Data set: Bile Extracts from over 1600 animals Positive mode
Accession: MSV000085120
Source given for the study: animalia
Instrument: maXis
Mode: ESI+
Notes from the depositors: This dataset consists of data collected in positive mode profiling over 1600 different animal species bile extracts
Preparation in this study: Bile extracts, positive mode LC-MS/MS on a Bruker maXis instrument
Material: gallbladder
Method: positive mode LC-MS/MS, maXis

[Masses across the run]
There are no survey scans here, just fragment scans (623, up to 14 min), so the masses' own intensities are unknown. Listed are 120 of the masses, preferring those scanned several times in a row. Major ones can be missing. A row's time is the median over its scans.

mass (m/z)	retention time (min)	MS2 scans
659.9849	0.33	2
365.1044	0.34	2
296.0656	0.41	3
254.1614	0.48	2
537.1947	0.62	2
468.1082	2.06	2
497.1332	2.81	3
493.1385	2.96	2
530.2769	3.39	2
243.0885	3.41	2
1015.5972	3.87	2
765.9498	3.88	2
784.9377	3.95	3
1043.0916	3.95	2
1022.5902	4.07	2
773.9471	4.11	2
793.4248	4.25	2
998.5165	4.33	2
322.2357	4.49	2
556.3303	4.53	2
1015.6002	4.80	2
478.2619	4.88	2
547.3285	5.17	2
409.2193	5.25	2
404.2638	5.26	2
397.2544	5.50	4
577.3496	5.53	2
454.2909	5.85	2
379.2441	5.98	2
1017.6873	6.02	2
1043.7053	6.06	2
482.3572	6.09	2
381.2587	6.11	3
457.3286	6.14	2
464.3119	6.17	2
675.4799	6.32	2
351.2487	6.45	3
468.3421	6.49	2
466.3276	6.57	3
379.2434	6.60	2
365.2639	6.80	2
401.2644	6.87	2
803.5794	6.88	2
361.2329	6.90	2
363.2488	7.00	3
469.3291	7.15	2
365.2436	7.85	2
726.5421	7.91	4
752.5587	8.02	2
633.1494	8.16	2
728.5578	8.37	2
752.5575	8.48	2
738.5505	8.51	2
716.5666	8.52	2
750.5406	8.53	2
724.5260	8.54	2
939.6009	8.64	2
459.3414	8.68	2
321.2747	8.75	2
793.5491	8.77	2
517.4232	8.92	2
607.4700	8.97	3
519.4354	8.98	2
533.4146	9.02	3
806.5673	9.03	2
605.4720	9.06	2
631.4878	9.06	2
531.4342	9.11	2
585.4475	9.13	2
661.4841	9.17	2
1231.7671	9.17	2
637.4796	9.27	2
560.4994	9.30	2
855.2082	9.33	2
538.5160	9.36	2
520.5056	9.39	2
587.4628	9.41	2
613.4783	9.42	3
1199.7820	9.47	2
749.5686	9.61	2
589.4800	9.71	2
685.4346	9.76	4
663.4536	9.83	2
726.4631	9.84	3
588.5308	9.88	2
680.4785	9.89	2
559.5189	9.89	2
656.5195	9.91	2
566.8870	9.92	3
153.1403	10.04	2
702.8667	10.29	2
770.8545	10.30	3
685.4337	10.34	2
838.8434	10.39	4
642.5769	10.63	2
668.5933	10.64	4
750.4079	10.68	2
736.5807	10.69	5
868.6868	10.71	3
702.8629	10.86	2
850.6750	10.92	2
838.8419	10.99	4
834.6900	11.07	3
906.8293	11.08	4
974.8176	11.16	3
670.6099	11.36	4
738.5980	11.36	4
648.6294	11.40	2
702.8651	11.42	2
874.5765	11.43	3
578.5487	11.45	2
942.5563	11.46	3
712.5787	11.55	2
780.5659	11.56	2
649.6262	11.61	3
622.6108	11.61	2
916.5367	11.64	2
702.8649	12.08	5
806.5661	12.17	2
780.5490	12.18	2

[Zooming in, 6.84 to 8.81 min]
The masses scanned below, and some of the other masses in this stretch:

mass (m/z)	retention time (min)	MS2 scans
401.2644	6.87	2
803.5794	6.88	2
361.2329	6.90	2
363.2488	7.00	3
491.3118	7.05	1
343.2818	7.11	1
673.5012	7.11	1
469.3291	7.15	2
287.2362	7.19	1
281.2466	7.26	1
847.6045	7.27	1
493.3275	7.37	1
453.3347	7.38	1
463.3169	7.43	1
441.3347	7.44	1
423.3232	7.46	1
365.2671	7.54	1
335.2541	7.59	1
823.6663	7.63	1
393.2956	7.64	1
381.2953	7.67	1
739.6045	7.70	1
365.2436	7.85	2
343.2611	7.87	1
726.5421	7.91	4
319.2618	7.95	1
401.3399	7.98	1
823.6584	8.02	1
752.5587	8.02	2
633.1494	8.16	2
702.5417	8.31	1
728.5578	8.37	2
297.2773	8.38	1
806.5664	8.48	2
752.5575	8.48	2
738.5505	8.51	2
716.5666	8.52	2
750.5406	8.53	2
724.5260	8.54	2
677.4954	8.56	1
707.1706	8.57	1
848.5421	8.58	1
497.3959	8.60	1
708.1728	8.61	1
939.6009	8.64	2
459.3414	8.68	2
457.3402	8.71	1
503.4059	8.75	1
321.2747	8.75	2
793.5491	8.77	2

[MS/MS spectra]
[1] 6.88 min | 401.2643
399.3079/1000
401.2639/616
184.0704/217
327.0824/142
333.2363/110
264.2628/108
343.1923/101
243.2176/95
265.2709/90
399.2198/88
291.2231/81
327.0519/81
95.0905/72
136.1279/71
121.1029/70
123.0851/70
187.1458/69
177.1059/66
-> Best ion formula, uncertain: C23H38NaO4+. A better scan would help confirm this. Some main peaks are unassigned, so the spectrum may be mixed.

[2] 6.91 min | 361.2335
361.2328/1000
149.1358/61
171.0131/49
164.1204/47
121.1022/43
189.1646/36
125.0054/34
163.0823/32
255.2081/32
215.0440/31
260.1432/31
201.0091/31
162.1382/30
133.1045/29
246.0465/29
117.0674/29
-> Best ion formula, uncertain: C20H34NaO4+. This ion alone may not settle the call.

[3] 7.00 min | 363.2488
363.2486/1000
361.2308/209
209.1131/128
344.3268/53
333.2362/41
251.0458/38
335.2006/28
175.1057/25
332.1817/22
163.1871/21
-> Best ion formula, uncertain: C20H36NaO4+. A better scan would help confirm this.

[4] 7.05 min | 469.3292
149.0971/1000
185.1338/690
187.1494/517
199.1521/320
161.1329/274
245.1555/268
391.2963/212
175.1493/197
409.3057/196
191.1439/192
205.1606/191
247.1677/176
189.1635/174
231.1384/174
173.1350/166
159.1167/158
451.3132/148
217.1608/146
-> Composition C30H45O4+; not identified further. (p = 0.94).
Possible structures for C30H44O4 [M+H]+ (probability): COC(=O)C12CCC(C)(C)C(=O)C1=C1CCC3C4(C)CC(=O)CC(C)C4CCC3(C)C1(C)CC2 0.10; other 0.90
Fragment ions: 149.0971: C10H13O+; 159.1167: C12H15+; 161.1329: C12H17+; 175.1493: C13H19+; 185.1338: C14H17+; 187.1494: C14H19+; 189.1635: C14H21+; 191.1439: C13H19O+; 205.1606: C14H21O+; 217.1608: C15H21O+; 231.1384: C15H19O2+; 245.1555: C16H21O2+

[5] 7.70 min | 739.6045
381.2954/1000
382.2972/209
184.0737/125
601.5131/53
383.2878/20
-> Composition C42H84NaO8+; not identified further. (p = 0.96).
Fragment ions: 381.2954: C21H42NaO4+

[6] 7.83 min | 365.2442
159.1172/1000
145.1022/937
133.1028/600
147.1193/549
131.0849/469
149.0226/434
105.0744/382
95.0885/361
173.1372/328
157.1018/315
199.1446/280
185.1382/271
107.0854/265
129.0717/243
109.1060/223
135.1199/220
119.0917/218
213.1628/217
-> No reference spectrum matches. No confident formula. By mass alone: 159.1172 C12H15+, 157.1018 C12H13+, 145.1022 C11H13+, 133.1028 C10H13+.

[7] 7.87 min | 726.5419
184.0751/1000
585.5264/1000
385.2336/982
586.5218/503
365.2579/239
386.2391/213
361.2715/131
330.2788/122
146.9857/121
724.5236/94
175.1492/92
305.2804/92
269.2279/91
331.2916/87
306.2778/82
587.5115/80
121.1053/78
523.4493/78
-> Best ion formula, uncertain: C41H77NO7P+. (p = 0.76). Class: Glycerophospholipids.
Fragment ions: 146.9857: C4H4O4P+; 175.1492: C13H19+; 269.2279: C20H29+; 306.2778: C20H36NO+; 330.2788: C22H36NO+; 523.4493: C29H64O5P+; 585.5264: C39H69O3+ (C2H8NO4P lost); 586.5218: C38H68NO3+ (C3H9O4P lost)

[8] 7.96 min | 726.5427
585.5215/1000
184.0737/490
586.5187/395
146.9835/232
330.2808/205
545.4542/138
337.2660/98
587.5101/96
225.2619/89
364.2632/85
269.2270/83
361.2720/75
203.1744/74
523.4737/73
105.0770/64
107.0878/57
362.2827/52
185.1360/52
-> Best ion formula, uncertain: C41H77NO7P+. (p = 0.76). Class: Glycerophospholipids.
Fragment ions: 146.9835: C4H4O4P+; 184.0737: C5H15NO4P+; 269.2270: C20H29+; 330.2808: C22H36NO+; 361.2720: C23H37O3+; 523.4737: C33H63O4+; 586.5187: C38H68NO3+ (C3H9O4P lost); 587.5101: C38H67O4+ (C3H10NO3P lost)

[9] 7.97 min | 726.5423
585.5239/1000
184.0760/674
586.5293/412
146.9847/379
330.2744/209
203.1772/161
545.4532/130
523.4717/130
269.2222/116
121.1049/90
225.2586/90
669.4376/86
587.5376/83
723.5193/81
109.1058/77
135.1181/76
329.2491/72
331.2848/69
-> Best ion formula, uncertain: C41H77NO7P+. (p = 0.81). Class: Glycerophospholipids.
Fragment ions: 135.1181: C10H15+; 146.9847: C4H4O4P+; 184.0760: C12H10NO+; 225.2586: C16H33+; 329.2491: C22H33O2+; 331.2848: C19H39O4+; 523.4717: C33H63O4+; 585.5239: C39H69O3+ (C2H8NO4P lost)

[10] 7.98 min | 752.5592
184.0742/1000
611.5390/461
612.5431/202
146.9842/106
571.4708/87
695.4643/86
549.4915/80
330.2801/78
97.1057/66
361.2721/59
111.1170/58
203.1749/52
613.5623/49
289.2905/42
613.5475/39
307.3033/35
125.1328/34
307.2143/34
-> Composition C43H79NO7P+; not identified further. (p = 0.97). Class: Glycerophospholipids.
Fragment ions: 111.1170: C8H15+; 146.9842: C4H4O4P+; 184.0742: C5H15NO4P+; 289.2905: C21H37+; 330.2801: C22H36NO+; 361.2721: C23H37O3+; 549.4915: C35H65O4+; 571.4708: C37H63O4+ (C6H16NO3P lost); 611.5390: C41H71O3+ (C2H8NO4P lost); 613.5623: C41H73O3+ (C2H6NO4P lost)

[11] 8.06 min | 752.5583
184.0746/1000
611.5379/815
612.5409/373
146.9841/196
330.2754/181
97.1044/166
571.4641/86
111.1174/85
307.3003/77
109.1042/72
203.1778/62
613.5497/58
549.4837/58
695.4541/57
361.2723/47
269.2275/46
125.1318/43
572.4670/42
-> Composition C43H79NO7P+; not identified further. (p = 0.97). Class: Glycerophospholipids.
Fragment ions: 111.1174: C8H15+; 125.1318: C9H17+; 146.9841: C4H4O4P+; 184.0746: C5H15NO4P+; 269.2275: C20H29+; 307.3003: C21H39O+; 361.2723: C23H37O3+; 611.5379: C41H71O3+ (C2H8NO4P lost)

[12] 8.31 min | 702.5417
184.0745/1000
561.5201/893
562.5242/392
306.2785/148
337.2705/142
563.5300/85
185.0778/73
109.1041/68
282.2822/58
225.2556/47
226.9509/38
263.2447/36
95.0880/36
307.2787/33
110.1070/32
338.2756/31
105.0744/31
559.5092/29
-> Composition C39H77NO7P+; not identified further. (p = 0.99). Class: Glycerophospholipids.
Fragment ions: 184.0745: C5H15NO4P+; 282.2822: C18H36NO+; 306.2785: C20H36NO+

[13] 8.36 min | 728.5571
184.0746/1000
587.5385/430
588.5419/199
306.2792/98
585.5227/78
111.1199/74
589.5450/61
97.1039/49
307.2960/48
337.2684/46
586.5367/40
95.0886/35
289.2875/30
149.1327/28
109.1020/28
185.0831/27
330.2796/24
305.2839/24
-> Composition C41H79NO7P+; not identified further. (p = 0.98). Class: Glycerophospholipids.
Fragment ions: 184.0746: C5H15NO4P+; 306.2792: C20H36NO+; 586.5367: C35H73NO3P+ (C6H6O4 lost); 587.5385: C39H71O3+ (C2H8NO4P lost)

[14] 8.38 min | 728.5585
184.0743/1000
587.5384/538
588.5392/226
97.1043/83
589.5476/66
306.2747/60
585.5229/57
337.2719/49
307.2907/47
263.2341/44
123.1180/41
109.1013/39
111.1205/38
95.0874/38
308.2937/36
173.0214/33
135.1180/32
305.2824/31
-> Composition C41H79NO7P+; not identified further. (p = 0.98). Class: Glycerophospholipids.
Fragment ions: 123.1180: C9H15+; 184.0743: C5H15NO4P+; 337.2719: C21H37O3+; 585.5229: C39H69O3+; 587.5384: C39H71O3+ (C2H8NO4P lost)

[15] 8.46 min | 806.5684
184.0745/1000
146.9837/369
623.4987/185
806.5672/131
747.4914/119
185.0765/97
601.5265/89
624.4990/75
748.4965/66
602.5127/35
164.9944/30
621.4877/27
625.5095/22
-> Likely formula C46H80NO8P ([M+H]+, ion C46H81NO8P+). (p = 0.93). Class: Glycerophospholipids.
Fragment ions: 146.9837: C4H4O4P+; 184.0745: C5H15NO4P+; 748.4965: C42H71NO8P+ (C4H10 lost)

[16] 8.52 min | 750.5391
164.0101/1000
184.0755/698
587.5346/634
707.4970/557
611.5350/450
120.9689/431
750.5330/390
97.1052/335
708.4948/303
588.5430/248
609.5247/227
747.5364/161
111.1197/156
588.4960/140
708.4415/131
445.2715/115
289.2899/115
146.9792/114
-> Best ion formula, uncertain: C41H78NNaO7P+. (p = 0.76).
Fragment ions: 120.9689: C2H2O4P+; 184.0755: C12H10NO+; 707.4970: C39H73NaO7P+ (C2H5N lost); 708.4948: C38H72NNaO7P+ (C3H6 lost)

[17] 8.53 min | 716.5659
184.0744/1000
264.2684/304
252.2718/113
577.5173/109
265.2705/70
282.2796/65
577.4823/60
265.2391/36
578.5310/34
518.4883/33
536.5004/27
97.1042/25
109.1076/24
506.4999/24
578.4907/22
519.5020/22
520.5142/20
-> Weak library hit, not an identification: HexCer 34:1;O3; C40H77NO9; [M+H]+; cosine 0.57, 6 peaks. No confident formula.

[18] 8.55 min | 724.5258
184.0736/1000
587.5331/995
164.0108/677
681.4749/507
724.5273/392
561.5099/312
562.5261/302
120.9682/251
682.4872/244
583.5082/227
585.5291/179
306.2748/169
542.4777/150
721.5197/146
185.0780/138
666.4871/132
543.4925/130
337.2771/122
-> Best ion formula, uncertain: C41H75NO7P+. (p = 0.88). Class: Glycerophospholipids. A better scan would help confirm this.
Fragment ions: 120.9682: C2H2O4P+; 164.0108: C4H7NO4P+; 184.0736: C5H15NO4P+; 583.5082: C39H67O3+ (C2H8NO4P lost); 585.5291: C39H69O3+ (C2H6NO4P lost); 666.4871: C38H69NO6P+ (C3H6O lost); 682.4872: C38H69NO7P+ (C3H6 lost); 724.5273: C41H75NO7P+ precursor

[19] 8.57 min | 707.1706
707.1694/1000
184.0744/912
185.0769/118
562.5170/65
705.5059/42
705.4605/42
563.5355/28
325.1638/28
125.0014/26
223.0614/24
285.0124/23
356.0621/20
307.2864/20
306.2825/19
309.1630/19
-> Reads as siloxane background ion. A better scan would help confirm this. (p = 0.93)

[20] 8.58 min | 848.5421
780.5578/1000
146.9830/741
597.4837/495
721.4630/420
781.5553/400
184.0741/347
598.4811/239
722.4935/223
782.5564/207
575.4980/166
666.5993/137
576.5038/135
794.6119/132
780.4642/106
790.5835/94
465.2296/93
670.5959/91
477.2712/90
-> Best ion formula, uncertain: C45H80NNaO10P+. This ion alone may not settle the call. (p = 0.69).
Fragment ions: 146.9830: C2H5NaO4P+

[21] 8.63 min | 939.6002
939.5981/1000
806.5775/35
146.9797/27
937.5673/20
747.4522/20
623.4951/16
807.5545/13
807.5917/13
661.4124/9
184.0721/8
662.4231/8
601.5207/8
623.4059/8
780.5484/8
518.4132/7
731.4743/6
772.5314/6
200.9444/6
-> Best ion formula, uncertain: C51H88O13P+. A better scan would help confirm this. (p = 0.67).
Fragment ions: 200.9444: C2H2O9P+; 601.5207: C39H69O4+; 747.4522: C38H68O12P+ (C13H20O lost); 807.5545: C46H80O9P+ (C5H8O4 lost); 939.5981: C51H88O13P+ precursor

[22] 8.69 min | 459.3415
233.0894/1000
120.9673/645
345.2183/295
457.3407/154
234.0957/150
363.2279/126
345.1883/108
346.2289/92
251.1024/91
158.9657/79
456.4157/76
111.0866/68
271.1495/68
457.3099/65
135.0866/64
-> Best ion formula, uncertain: C24H51NaO4P+. The selected precursor is its M+2 isotope peak.

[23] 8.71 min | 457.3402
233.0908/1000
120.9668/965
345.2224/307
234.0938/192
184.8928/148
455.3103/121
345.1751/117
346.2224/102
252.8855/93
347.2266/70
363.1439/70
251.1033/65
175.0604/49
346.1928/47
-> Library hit: Tris(2-ethylhexyl)phosphate; C24H51O4P; [M+Na]+; CCCCC(CC)COP(=O)(OCC(CC)CCCC)OCC(CC)CCCC.
Fragment ions: 233.0908: C8H19NaO4P+

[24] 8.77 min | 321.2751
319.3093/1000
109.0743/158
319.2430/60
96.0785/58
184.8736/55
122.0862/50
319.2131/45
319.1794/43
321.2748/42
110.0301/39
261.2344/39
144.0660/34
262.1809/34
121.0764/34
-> Best ion formula, uncertain: C19H38NaO2+. This ion alone may not settle the call. Some main peaks are unassigned, so the spectrum may be mixed.

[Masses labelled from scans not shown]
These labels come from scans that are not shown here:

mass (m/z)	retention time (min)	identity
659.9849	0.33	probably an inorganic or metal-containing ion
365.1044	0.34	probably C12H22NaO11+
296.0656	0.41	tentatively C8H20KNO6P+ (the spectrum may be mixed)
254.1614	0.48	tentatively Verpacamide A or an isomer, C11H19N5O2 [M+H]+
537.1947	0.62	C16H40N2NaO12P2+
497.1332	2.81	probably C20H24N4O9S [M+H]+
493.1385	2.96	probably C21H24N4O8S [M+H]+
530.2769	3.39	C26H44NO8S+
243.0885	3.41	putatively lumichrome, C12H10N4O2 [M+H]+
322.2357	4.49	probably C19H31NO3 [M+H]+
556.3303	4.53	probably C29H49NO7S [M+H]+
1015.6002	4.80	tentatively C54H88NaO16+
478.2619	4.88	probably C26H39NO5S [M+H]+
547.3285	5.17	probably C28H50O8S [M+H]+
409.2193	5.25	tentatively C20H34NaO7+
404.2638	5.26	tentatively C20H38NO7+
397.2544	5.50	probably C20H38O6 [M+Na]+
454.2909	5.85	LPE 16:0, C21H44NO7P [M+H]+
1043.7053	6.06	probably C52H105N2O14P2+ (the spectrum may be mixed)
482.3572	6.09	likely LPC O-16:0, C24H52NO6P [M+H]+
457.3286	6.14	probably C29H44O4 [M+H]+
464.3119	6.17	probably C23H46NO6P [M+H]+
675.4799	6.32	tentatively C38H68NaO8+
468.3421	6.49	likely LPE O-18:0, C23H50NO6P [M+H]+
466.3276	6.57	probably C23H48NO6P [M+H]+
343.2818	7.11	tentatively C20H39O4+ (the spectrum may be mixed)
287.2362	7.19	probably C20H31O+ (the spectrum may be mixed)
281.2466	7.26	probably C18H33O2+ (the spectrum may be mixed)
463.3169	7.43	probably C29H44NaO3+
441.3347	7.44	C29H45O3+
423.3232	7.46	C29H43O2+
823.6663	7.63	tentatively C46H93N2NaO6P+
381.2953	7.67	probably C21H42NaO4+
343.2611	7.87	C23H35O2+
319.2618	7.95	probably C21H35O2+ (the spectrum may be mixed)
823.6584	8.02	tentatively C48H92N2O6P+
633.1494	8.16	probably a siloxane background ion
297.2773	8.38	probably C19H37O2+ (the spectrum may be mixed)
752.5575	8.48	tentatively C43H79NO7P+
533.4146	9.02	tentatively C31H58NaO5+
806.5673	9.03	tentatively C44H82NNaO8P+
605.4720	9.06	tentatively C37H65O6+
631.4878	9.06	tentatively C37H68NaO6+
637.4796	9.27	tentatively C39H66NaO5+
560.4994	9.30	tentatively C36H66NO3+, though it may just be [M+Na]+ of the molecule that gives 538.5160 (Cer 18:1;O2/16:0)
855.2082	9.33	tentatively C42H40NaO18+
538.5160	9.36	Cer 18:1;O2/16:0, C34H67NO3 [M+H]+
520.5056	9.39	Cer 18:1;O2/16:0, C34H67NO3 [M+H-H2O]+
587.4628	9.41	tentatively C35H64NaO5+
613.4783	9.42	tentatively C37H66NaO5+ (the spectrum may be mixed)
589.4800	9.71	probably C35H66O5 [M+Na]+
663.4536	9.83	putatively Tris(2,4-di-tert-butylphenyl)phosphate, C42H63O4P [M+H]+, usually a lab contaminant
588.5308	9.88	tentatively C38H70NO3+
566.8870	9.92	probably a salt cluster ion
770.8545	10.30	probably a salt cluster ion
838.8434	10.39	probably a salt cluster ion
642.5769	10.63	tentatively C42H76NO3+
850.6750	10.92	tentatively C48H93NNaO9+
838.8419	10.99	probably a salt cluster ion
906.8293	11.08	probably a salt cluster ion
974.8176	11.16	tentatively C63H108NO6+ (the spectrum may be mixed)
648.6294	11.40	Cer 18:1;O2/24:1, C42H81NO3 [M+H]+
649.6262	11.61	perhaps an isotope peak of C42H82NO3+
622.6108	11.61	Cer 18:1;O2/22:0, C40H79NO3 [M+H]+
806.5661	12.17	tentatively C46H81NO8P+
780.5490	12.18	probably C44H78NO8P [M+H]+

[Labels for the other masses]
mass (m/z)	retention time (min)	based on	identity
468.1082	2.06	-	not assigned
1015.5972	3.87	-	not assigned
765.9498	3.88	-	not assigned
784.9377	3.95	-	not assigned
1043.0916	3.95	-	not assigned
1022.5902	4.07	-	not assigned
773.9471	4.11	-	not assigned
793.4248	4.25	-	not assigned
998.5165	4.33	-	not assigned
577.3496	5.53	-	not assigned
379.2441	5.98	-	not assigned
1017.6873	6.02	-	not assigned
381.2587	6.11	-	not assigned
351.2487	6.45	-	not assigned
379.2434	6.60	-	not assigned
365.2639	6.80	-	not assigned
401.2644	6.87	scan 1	tentatively C23H38NaO4+ (the spectrum may be mixed)
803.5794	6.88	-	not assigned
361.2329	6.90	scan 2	tentatively C20H34NaO4+
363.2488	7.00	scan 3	tentatively C20H36NaO4+
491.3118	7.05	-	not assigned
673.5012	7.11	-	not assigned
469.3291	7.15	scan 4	C30H45O4+
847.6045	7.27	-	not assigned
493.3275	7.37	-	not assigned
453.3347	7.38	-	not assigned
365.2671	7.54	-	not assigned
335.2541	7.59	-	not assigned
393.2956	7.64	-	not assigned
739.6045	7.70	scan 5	C42H84NaO8+
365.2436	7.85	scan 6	not assigned
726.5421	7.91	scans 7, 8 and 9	tentatively C41H77NO7P+
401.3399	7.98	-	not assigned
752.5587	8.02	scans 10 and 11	C43H79NO7P+
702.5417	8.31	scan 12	C39H77NO7P+
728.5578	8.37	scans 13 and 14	C41H79NO7P+
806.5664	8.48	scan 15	probably C46H80NO8P [M+H]+
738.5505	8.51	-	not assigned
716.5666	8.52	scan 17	not assigned
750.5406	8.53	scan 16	tentatively C41H78NNaO7P+
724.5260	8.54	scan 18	tentatively C41H75NO7P+
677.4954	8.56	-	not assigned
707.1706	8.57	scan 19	probably a siloxane background ion
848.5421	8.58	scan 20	tentatively C45H80NNaO10P+
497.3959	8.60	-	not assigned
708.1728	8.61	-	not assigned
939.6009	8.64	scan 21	tentatively C51H88O13P+
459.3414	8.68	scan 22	perhaps an isotope peak of C24H51NaO4P+
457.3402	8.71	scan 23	putatively Tris(2-ethylhexyl)phosphate, C24H51O4P [M+Na]+, usually a lab contaminant
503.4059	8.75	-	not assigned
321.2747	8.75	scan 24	tentatively C19H38NaO2+ (the spectrum may be mixed)
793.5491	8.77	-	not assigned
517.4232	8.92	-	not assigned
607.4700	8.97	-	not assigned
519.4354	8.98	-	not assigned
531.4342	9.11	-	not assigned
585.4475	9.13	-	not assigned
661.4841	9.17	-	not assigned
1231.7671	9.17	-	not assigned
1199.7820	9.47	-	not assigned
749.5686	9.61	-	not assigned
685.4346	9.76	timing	probably [M+Na]+ of the molecule that gives 663.4536 (putatively Tris(2,4-di-tert-butylphenyl)phosphate), usually a lab contaminant
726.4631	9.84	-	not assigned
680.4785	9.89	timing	probably [M+NH4]+ of the molecule that gives 663.4536 (putatively Tris(2,4-di-tert-butylphenyl)phosphate), usually a lab contaminant
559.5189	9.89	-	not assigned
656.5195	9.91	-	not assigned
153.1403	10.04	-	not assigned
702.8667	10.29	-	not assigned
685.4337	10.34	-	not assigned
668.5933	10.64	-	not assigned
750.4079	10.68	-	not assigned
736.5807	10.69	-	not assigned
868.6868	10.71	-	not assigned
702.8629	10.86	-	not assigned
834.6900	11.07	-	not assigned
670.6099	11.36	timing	probably [M+Na]+ of the molecule that gives 648.6294 (Cer 18:1;O2/24:1)
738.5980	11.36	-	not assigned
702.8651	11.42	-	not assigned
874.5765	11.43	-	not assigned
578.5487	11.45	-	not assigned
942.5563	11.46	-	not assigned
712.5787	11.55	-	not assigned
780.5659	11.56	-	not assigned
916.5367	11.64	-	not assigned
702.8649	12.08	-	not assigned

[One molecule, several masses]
- At 9.83 min, 3 masses probably come from one molecule, putatively Tris(2,4-di-tert-butylphenyl)phosphate (C42H63O4P), usually a lab contaminant: 663.4536 [M+H]+, 685.4346 [M+Na]+ and 680.4785 [M+NH4]+.
- At 11.40 min, 2 masses probably come from one molecule, Cer 18:1;O2/24:1 (C42H81NO3): 648.6294 [M+H]+ and 670.6099 [M+Na]+.